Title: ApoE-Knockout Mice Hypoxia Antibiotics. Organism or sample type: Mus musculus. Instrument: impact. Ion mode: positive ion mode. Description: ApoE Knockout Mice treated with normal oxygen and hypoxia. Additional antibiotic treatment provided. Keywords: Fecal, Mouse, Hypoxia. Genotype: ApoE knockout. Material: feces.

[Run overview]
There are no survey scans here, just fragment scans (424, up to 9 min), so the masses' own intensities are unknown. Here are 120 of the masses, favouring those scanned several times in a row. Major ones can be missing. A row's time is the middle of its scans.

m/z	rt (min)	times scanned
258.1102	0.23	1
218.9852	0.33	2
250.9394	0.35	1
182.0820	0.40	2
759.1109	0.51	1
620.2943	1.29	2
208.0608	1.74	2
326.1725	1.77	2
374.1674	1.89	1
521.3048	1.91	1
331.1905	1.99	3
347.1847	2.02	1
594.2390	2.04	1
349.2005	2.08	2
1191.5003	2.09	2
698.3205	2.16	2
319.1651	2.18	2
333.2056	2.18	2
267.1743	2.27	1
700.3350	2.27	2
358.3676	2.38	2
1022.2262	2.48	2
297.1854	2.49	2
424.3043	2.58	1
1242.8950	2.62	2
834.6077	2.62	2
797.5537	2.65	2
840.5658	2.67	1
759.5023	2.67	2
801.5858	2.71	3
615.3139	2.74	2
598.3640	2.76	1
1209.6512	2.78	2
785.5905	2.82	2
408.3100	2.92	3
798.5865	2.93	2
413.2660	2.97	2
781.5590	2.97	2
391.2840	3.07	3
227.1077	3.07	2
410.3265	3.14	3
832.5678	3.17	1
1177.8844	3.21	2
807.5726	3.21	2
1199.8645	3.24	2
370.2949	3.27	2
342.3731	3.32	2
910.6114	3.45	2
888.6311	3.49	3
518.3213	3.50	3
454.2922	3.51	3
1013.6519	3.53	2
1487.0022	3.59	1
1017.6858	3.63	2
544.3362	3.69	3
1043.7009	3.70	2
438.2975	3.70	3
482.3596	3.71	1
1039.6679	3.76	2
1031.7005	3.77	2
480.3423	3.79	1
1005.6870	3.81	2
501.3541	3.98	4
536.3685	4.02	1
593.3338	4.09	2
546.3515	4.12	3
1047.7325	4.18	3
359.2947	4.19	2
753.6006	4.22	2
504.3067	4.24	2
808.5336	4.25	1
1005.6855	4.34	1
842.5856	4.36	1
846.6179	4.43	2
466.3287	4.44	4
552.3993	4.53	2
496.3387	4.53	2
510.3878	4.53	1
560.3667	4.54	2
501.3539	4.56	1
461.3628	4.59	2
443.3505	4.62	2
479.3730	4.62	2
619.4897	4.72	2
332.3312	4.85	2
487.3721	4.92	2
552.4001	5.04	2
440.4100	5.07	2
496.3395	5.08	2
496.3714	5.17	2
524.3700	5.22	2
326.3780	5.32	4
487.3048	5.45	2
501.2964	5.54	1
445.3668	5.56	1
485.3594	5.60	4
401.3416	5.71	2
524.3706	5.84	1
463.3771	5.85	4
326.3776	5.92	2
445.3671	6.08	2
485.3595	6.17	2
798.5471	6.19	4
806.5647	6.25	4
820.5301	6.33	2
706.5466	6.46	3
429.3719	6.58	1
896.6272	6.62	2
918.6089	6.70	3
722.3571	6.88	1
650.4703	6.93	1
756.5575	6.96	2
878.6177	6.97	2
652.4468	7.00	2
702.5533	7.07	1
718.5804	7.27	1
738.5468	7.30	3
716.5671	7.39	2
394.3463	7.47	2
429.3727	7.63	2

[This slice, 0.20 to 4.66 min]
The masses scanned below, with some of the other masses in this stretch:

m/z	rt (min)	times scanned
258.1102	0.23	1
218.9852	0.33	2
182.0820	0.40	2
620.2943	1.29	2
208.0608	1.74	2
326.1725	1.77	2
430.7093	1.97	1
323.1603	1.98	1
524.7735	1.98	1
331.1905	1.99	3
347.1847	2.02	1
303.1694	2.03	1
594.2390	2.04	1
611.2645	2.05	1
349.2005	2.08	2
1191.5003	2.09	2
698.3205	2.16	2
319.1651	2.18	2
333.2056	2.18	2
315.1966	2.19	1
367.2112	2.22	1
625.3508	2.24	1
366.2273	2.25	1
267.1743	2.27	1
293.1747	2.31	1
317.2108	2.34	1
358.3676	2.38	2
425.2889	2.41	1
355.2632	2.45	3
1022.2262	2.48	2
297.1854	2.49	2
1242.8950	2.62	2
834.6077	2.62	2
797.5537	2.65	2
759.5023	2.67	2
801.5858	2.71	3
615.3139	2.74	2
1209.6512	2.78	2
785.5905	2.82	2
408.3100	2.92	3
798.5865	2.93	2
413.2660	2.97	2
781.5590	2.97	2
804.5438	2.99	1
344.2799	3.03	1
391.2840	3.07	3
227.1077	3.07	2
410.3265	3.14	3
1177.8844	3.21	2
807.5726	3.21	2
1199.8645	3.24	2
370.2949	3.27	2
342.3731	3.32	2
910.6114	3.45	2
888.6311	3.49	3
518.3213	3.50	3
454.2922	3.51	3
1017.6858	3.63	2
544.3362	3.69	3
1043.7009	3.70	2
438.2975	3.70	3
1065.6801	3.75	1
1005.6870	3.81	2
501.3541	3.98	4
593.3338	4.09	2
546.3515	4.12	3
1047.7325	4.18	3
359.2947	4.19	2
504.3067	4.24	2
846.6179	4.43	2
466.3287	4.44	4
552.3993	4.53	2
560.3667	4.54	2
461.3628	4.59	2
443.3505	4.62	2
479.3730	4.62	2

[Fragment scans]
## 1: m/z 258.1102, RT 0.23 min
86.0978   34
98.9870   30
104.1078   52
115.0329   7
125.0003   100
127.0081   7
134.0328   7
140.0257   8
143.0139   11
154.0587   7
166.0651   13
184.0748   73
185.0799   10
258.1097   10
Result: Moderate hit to Glycero-3-phosphocholine, C[N+](C)(C)CCOP(=O)(O)OCC(O)CO; C8H21NO6P as [M]+. The formula is firmer than the structure.
Peak assignments:
  m/z 104.1078 C5H14NO+
  m/z 125.0003 C2H6O4P+
  m/z 184.0748 C5H15NO4P+ (loss of C3H6O2)
  m/z 258.1097 C8H21NO6P+ precursor

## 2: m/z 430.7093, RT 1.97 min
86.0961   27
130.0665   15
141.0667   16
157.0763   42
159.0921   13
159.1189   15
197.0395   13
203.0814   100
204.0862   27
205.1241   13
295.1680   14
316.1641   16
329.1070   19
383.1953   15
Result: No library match. No formula scored well. Fragments with one fitting formula: 159.0921 C10H11N2+, 157.0763 C10H9N2+, 130.0665 C9H8N+, 86.0961 C5H12N+. Commonly read as 130.0665 (indole methylene), 86.0961 (leucine or isoleucine immonium), though other structures fit.

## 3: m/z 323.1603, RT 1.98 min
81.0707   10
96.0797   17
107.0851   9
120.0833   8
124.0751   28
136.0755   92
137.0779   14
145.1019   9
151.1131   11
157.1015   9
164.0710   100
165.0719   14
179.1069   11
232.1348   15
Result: Ion C16H23N2O5+, likely [M+H]+ of C16H22N2O5; structure open. Confidence 0.72.
Peak assignments:
  m/z 81.0707 C6H9+
  m/z 107.0851 C8H11+
  m/z 124.0751 C7H10NO+
  m/z 136.0755 C8H10NO+
  m/z 145.1019 C11H13+
  m/z 151.1131 C10H15O+
  m/z 157.1015 C12H13+
  m/z 164.0710 C9H10NO2+
  m/z 179.1069 C11H15O2+
  m/z 232.1348 C14H18NO2+ (loss of C2H5NO3)

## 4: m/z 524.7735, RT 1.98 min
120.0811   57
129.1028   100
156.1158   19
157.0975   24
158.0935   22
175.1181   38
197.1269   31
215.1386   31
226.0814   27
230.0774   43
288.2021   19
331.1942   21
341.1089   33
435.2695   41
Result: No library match. No formula scored well. Fragments with one fitting formula: 120.0811 C8H10N+. Commonly read as 120.0811 (phenylalanine immonium), though other structures fit.

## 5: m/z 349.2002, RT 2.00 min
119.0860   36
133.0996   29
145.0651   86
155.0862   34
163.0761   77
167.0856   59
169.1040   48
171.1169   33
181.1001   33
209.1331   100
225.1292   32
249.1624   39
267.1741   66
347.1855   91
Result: Ion C20H29O5+, likely [M+H]+ of C20H28O5; structure open. Confidence 0.93.
Peak assignments:
  m/z 119.0860 C9H11+
  m/z 145.0651 C10H9O+
  m/z 155.0862 C12H11+
  m/z 163.0761 C10H11O2+
  m/z 167.0856 C13H11+
  m/z 171.1169 C13H15+
  m/z 267.1741 C19H23O+

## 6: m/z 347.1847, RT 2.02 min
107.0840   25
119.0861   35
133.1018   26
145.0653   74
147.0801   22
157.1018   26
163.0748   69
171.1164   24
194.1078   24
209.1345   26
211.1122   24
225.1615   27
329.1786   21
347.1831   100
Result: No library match. No formula scored well. Fragments with one fitting formula: 157.1018 C12H13+, 133.1018 C10H13+, 119.0861 C9H11+.

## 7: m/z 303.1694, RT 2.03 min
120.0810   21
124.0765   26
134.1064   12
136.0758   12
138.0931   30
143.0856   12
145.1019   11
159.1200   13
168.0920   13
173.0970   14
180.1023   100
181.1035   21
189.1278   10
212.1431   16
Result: Ion C17H23N2O3+, likely [M+H]+ of C17H22N2O3; structure open. A better scan would help confirm this. Confidence 0.77.
Peak assignments:
  m/z 120.0810 C8H10N+
  m/z 124.0765 C7H10NO+
  m/z 136.0758 C8H10NO+
  m/z 143.0856 C11H11+
  m/z 145.1019 C11H13+
  m/z 173.0970 C12H13O+
  m/z 180.1023 C10H14NO2+
  m/z 189.1278 C13H17O+
  m/z 212.1431 C15H18N+ (loss of C2H5NO3)

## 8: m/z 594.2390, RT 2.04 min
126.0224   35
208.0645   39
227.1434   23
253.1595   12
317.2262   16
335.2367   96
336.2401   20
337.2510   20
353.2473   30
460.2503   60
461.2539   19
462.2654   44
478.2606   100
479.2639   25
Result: Ion C26H44NO10S2+, likely [M+H]+ of C26H43NO10S2; structure open. Confidence 0.86.
Structure candidates for C26H43NO10S2 [M+H]+, most likely first:
  CC(CCC(=O)NCCS(=O)(=O)O)C1CCC2C3C(=O)CC4CC(OS(=O)(=O)O)CCC4(C)C3CC(O)C12C (in silico) 0.04
  CC(CCC(=O)NCCS(=O)(=O)O)C1CCC2C3C(OS(=O)(=O)O)CC4CC(=O)CCC4(C)C3CC(O)C12C (in silico) 0.03
  CC(CCC(=O)NCCS(=O)(=O)O)C1CCC2C3C(O)CC4CC(=O)CCC4(C)C3CC(OS(=O)(=O)O)C12C (in silico) 0.03
  something else 0.90
Peak assignments:
  m/z 126.0224 C2H8NO3S+
  m/z 208.0645 C7H14NO4S+
  m/z 227.1434 C16H19O+
  m/z 253.1595 C18H21O+
  m/z 317.2262 C24H29+
  m/z 335.2367 C24H31O+
  m/z 353.2473 C24H33O2+
  m/z 460.2503 C23H40O7S+•

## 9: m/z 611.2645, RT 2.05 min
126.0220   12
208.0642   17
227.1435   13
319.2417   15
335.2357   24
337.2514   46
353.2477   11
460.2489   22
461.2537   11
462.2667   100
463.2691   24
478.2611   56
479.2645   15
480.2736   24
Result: Appears at about the same time as scan 8, and the two masses fit one molecule, C26H43NO10S2, as [M+H]+ there and [M+NH4]+ here. So this ion is probably C26H47N2O10S2+.
Peak assignments:
  m/z 126.0220 C2H8NO3S+
  m/z 208.0642 C7H14NO4S+
  m/z 227.1435 C16H19O+

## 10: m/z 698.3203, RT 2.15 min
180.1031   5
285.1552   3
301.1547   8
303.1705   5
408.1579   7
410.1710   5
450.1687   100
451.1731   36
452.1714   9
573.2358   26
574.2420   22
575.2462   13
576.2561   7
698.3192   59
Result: Ion C35H48N5O8S+, likely [M+H]+ of C35H47N5O8S; structure open. Confidence 0.74.
Structure candidates for C35H47N5O8S [M+H]+, most likely first:
  C=CC1=C(C)C(Cc2[nH]c(Cc3[nH]c(CC4NC(=O)C(CC)=C4C)c(C)c3CCC(=O)O)c(CCC(=O)NCCS(=O)(=O)O)c2C)NC1=O (in silico) 0.15
  something else 0.85
Peak assignments:
  m/z 180.1031 C10H14NO2+
  m/z 303.1705 C17H23N2O3+
  m/z 576.2561 C32H38N3O5S+
  m/z 698.3192 C35H48N5O8S+ precursor

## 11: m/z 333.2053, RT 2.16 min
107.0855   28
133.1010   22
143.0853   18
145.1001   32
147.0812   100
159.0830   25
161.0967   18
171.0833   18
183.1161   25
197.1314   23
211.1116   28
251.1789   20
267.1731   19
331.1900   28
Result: Ion C20H29O4+, likely [M+H]+ of C20H28O4; structure open. Confidence 0.96.
Peak assignments:
  m/z 107.0855 C8H11+
  m/z 133.1010 C10H13+
  m/z 143.0853 C11H11+
  m/z 147.0812 C10H11O+
  m/z 161.0967 C11H13O+
  m/z 183.1161 C14H15+
  m/z 251.1789 C19H23+

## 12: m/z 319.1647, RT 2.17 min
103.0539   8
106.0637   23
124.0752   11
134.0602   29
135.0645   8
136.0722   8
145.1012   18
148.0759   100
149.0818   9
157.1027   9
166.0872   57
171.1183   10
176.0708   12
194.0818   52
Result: Ion C17H23N2O4+, likely [M+H]+ of C17H22N2O4; structure open. Confidence 0.83.
Peak assignments:
  m/z 103.0539 C8H7+
  m/z 124.0752 C7H10NO+
  m/z 134.0602 C8H8NO+
  m/z 145.1012 C11H13+
  m/z 148.0759 C9H10NO+
  m/z 157.1027 C12H13+
  m/z 166.0872 C9H12NO2+
  m/z 171.1183 C13H15+
  m/z 176.0708 C10H10NO2+
  m/z 194.0818 C10H12NO3+

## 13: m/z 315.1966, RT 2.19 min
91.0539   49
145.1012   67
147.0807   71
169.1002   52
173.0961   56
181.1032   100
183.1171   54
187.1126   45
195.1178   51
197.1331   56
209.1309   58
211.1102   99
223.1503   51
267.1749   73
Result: The ion is C20H27O3+. Confidence 0.93.
Peak assignments:
  m/z 91.0539 C7H7+
  m/z 145.1012 C11H13+
  m/z 147.0807 C10H11O+
  m/z 173.0961 C12H13O+
  m/z 183.1171 C14H15+
  m/z 187.1126 C13H15O+
  m/z 195.1178 C15H15+
  m/z 197.1331 C15H17+
  m/z 223.1503 C17H19+ (loss of C3H8O3)
  m/z 267.1749 C19H23O+ (loss of CH4O2)

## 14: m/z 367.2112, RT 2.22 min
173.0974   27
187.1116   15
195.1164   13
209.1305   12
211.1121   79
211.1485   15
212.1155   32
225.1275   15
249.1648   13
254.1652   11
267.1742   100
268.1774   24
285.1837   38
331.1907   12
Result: Ion C20H31O6+, likely [M+H]+ of C20H30O6; structure open.

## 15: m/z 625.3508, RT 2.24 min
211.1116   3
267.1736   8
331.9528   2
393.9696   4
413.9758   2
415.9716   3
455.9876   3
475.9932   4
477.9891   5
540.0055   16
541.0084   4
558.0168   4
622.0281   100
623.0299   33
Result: Ion formula probably C40H49O6+. A better scan would help confirm this. Much of the strong signal is not assigned to this ion.

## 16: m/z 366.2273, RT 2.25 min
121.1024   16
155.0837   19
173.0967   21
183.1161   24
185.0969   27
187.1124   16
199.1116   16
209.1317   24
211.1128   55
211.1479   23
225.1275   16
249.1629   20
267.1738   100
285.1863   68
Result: Ion C20H32NO5+, likely [M+NH4]+ of C20H28O5; structure open. Confidence 0.80.
Structure candidates for C20H28O5 [M+NH4]+, most likely first:
  CC(CO)c1cc2c(cc1O)C1(C)C(O)CCC(C)(C(=O)O)C1CC2 0.08
  CC(O)(CO)c1ccc2c(c1)C(O)CC1C(C)(C(=O)O)CCCC21C (in silico) 0.04
  something else 0.88
Peak assignments:
  m/z 121.1024 C9H13+
  m/z 173.0967 C12H13O+
  m/z 183.1161 C14H15+
  m/z 185.0969 C13H13O+
  m/z 187.1124 C13H15O+
  m/z 199.1116 C14H15O+
  m/z 249.1629 C19H21+
  m/z 267.1738 C19H23O+
  m/z 285.1863 C19H25O2+

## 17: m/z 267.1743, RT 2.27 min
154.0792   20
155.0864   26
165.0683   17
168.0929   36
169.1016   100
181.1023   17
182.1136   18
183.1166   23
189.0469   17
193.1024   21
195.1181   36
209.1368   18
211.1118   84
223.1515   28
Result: Ion formula probably C19H23O+. Confidence 0.84.
Peak assignments:
  m/z 154.0792 C12H10+•
  m/z 155.0864 C12H11+
  m/z 168.0929 C13H12+•
  m/z 169.1016 C13H13+ (loss of C6H10O)
  m/z 181.1023 C14H13+ (loss of C5H10O)
  m/z 183.1166 C14H15+ (loss of C5H8O)
  m/z 193.1024 C15H13+ (loss of C4H10O)
  m/z 195.1181 C15H15+ (loss of C4H8O)
  m/z 211.1118 C15H15O+ (loss of C4H8)

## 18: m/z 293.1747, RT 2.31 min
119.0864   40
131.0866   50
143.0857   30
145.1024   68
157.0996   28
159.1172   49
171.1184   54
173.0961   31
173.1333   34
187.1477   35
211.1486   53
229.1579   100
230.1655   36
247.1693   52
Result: Ion C17H25O4+, likely [M+H]+ of C17H24O4; structure open. Confidence 0.93.
Structure candidates for C17H24O4 [M+H]+, most likely first:
  Aquilarabietic acid K, CC1(C(=O)O)CCCC2(C)C3CCC(=O)CC3C(=O)CC12 0.37
  CC1(C(=O)O)CCCC2(C)C3CCC(=O)C(O)=C3CCC12 0.06
  CC1(C(=O)O)CCCC2(C)C1CCC13OC1C(=O)CCC23 0.04
  something else 0.53
Peak assignments:
  m/z 119.0864 C9H11+
  m/z 131.0866 C10H11+
  m/z 143.0857 C11H11+
  m/z 145.1024 C11H13+
  m/z 159.1172 C12H15+
  m/z 171.1184 C13H15+
  m/z 173.0961 C12H13O+
  m/z 173.1333 C13H17+
  m/z 187.1477 C14H19+
  m/z 211.1486 C16H19+
  m/z 229.1579 C16H21O+ (loss of CH2O2 + H2O)
  m/z 247.1693 C16H23O2+ (loss of CH2O2)

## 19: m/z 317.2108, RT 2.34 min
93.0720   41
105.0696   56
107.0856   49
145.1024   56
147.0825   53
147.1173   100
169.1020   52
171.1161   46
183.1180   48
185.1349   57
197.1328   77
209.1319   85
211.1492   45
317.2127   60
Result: The ion is C20H29O3+. Confidence 1.00.
Peak assignments:
  m/z 105.0696 C8H9+
  m/z 107.0856 C8H11+
  m/z 145.1024 C11H13+
  m/z 147.1173 C11H15+
  m/z 169.1020 C13H13+
  m/z 183.1180 C14H15+
  m/z 197.1328 C15H17+
  m/z 211.1492 C16H19+
  m/z 317.2127 C20H29O3+ precursor

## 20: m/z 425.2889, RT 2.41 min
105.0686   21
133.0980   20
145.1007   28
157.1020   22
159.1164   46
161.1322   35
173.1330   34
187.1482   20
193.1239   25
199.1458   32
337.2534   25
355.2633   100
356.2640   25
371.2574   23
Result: Ion C24H41O6+, likely [M+H]+ of C24H40O6; structure open. Confidence 0.84.
Peak assignments:
  m/z 145.1007 C11H13+
  m/z 157.1020 C12H13+
  m/z 159.1164 C12H15+
  m/z 161.1322 C12H17+
  m/z 173.1330 C13H17+
  m/z 187.1482 C14H19+
  m/z 193.1239 C12H17O2+
  m/z 371.2574 C24H35O3+ (loss of 3 H2O)

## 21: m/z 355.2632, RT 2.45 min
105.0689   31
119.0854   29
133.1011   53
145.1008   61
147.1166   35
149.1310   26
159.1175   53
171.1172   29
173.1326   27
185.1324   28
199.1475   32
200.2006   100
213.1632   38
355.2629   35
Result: The ion is C24H35O2+. Possibly formed in the source. Confidence 0.99.
Peak assignments:
  m/z 119.0854 C9H11+
  m/z 133.1011 C10H13+
  m/z 145.1008 C11H13+
  m/z 147.1166 C11H15+
  m/z 159.1175 C12H15+
  m/z 171.1172 C13H15+
  m/z 173.1326 C13H17+
  m/z 185.1324 C14H17+
  m/z 199.1475 C15H19+
  m/z 213.1632 C16H21+
  m/z 355.2629 C24H35O2+ precursor

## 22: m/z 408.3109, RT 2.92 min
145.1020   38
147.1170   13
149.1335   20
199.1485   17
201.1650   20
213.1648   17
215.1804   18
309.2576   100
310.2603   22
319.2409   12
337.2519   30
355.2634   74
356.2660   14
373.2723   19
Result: Tentative: 12-Ketolithocholic acid (C24H38O4, [M+NH4]+), CC(CCC(=O)O)C1CCC2C3CCC4CC(O)CCC4(C)C3CC(=O)C12C, or a close isomer.
Peak assignments:
  m/z 145.1020 C11H13+
  m/z 147.1170 C11H15+
  m/z 149.1335 C11H17+
  m/z 199.1485 C15H19+
  m/z 201.1650 C15H21+
  m/z 213.1648 C16H21+
  m/z 215.1804 C16H23+
  m/z 309.2576 C23H33+
  m/z 337.2519 C24H33O+
  m/z 355.2634 C24H35O2+ (loss of 2 H2O + NH3)
  m/z 373.2723 C24H37O3+ (loss of H2O + NH3)

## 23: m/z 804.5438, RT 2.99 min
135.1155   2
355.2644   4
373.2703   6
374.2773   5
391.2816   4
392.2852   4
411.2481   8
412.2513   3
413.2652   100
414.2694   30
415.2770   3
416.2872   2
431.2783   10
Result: Ion formula probably C48H76NaO8+. What was isolated is the M+1 isotope of that ion. Confidence 0.83.

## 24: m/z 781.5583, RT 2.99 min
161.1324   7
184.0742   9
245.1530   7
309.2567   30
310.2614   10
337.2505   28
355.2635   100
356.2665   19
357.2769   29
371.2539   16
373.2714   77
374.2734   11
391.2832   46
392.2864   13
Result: Appears at about the same time as scan 22, and the two masses fit one molecule, C24H38O4, as [M+NH4]+ there and [2M+H]+ here. The ion is then C48H77O8+.

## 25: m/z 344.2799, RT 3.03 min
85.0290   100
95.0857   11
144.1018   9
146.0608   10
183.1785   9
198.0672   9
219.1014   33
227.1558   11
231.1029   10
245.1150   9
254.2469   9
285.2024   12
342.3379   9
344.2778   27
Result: The ion is C19H38NO4+. Confidence 0.98.
Peak assignments:
  m/z 85.0290 C4H5O2+
  m/z 95.0857 C7H11+
  m/z 144.1018 C7H14NO2+
  m/z 254.2469 C16H32NO+ (loss of C3H6O3)
  m/z 344.2778 C19H38NO4+ precursor

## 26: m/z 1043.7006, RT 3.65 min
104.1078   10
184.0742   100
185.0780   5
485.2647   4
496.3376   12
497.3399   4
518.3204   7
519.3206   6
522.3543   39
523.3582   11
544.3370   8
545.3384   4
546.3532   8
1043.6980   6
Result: The ion is C52H105N2O14P2+. Confidence 0.90. Likely class: Glycerophospholipids.
Peak assignments:
  m/z 104.1078 C5H14NO+
  m/z 184.0742 C5H15NO4P+
  m/z 1043.6980 C52H105N2O14P2+ precursor

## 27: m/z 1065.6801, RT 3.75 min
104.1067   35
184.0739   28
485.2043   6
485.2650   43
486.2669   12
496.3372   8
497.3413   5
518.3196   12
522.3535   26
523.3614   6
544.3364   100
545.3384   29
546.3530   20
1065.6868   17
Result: The ion is C52H104N2NaO14P2+. Much of the strong signal is not assigned to this ion.

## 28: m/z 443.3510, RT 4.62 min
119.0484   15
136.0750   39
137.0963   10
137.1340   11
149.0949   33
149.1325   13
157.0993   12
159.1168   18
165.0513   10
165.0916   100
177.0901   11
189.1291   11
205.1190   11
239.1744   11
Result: The ion is C29H47O3+. Confidence 0.93.
Structure candidates for C29H46O3 [M+H]+, most likely first:
  CC(C)=CCCC(C)=CCCC(C)=CCCC(C)(O)CCc1c(C)c(O)c(C)c(C)c1O 0.16
  something else 0.84
Peak assignments:
  m/z 119.0484 C8H7O+
  m/z 137.0963 C9H13O+
  m/z 137.1340 C10H17+
  m/z 149.1325 C11H17+
  m/z 159.1168 C12H15+
  m/z 165.0916 C10H13O2+
  m/z 189.1291 C13H17O+

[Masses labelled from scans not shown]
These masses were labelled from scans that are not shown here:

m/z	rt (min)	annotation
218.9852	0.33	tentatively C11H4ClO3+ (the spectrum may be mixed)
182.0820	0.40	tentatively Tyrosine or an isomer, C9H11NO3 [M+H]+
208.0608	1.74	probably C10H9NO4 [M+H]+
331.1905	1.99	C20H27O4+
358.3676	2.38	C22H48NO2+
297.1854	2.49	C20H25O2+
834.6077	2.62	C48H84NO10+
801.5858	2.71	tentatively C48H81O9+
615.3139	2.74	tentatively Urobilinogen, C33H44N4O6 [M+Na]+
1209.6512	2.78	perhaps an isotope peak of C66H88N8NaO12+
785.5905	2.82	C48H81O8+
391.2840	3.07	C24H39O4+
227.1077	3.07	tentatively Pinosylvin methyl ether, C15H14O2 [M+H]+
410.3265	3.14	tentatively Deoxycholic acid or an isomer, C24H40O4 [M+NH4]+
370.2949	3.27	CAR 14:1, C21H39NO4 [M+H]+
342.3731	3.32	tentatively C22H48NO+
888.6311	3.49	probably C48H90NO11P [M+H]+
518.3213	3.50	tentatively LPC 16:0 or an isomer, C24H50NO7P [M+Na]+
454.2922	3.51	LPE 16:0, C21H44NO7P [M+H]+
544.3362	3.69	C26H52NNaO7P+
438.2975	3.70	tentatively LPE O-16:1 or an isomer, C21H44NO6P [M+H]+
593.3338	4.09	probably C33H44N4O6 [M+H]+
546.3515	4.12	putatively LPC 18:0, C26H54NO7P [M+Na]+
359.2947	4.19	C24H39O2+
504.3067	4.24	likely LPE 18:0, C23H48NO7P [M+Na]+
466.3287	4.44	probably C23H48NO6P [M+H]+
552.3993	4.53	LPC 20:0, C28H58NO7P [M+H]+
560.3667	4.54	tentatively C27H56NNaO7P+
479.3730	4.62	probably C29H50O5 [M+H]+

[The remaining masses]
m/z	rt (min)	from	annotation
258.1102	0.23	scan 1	tentatively Glycero-3-phosphocholine or an isomer, C8H21NO6P [M]+
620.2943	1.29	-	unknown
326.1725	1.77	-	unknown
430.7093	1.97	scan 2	unknown
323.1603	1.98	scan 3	probably C16H22N2O5 [M+H]+
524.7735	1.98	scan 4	unknown
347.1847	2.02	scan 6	unknown
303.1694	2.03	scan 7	probably C17H22N2O3 [M+H]+
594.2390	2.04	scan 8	probably C26H43NO10S2 [M+H]+
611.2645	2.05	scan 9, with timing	probably [M+NH4]+ of the molecule that gives 594.2390 (C26H43NO10S2)
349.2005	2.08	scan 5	probably C20H28O5 [M+H]+
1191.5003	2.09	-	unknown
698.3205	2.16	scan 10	probably C35H47N5O8S [M+H]+
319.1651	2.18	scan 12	probably C17H22N2O4 [M+H]+
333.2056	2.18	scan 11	probably C20H28O4 [M+H]+
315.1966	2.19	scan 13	C20H27O3+
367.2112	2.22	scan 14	probably C20H30O6 [M+H]+
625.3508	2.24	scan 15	tentatively C40H49O6+ (the spectrum may be mixed)
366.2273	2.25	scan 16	probably C20H28O5 [M+NH4]+
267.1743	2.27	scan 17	tentatively C19H23O+
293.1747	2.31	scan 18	probably C17H24O4 [M+H]+
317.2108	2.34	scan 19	C20H29O3+
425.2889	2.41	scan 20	probably C24H40O6 [M+H]+
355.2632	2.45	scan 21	C24H35O2+
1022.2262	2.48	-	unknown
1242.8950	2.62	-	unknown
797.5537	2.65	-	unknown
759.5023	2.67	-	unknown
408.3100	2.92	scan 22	tentatively 12-Ketolithocholic acid or an isomer, C24H38O4 [M+NH4]+
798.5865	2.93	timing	probably [2M+NH4]+ of the molecule that gives 408.3100 (tentatively 12-Ketolithocholic acid or an isomer)
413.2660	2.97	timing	probably [M+Na]+ of the molecule that gives 408.3100 (tentatively 12-Ketolithocholic acid or an isomer)
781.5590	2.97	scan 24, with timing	probably [2M+H]+ of the molecule that gives 408.3100 (tentatively 12-Ketolithocholic acid or an isomer)
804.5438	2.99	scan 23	perhaps an isotope peak of C48H76NaO8+
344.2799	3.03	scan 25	C19H38NO4+
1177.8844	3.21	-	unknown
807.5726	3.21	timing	probably [2M+Na]+ of the molecule that gives 410.3265 (tentatively Deoxycholic acid or an isomer)
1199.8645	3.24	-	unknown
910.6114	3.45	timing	probably [M+Na]+ of the molecule that gives 888.6311 (C48H90NO11P)
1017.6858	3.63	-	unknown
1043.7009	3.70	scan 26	C52H105N2O14P2+
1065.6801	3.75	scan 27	probably C52H104N2NaO14P2+ (the spectrum may be mixed)
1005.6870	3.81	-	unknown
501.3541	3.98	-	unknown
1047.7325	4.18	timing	probably [2M+H]+ of the molecule that gives 546.3515 (putatively LPC 18:0)
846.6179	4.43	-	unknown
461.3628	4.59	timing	probably [M+H-H2O]+ of the molecule that gives 479.3730 (C29H50O5)
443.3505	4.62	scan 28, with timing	probably [M+H-2H2O]+ of the molecule that gives 479.3730 (C29H50O5)

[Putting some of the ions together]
- At 2.04 min, 2 masses probably come from one molecule, C26H43NO10S2: 594.2390 [M+H]+ and 611.2645 [M+NH4]+.
- At 2.92 min, 4 masses probably come from one molecule, tentatively 12-Ketolithocholic acid or an isomer (C24H38O4): 408.3100 [M+NH4]+, 413.2660 [M+Na]+, 781.5590 [2M+H]+ and 798.5865 [2M+NH4]+.
- At 3.14 min, 2 masses probably come from one molecule, tentatively Deoxycholic acid or an isomer (C24H40O4): 410.3265 [M+NH4]+ and 807.5726 [2M+Na]+.
- At 3.49 min, 2 masses probably come from one molecule, C48H90NO11P: 888.6311 [M+H]+ and 910.6114 [M+Na]+.
- At 4.12 min, 2 masses probably come from one molecule, putatively LPC 18:0 (C26H54NO7P): 546.3515 [M+Na]+ and 1047.7325 [2M+H]+.
- At 4.62 min, 3 masses probably come from one molecule, C29H50O5: 479.3730 [M+H]+, 461.3628 [M+H-H2O]+ and 443.3505 [M+H-2H2O]+.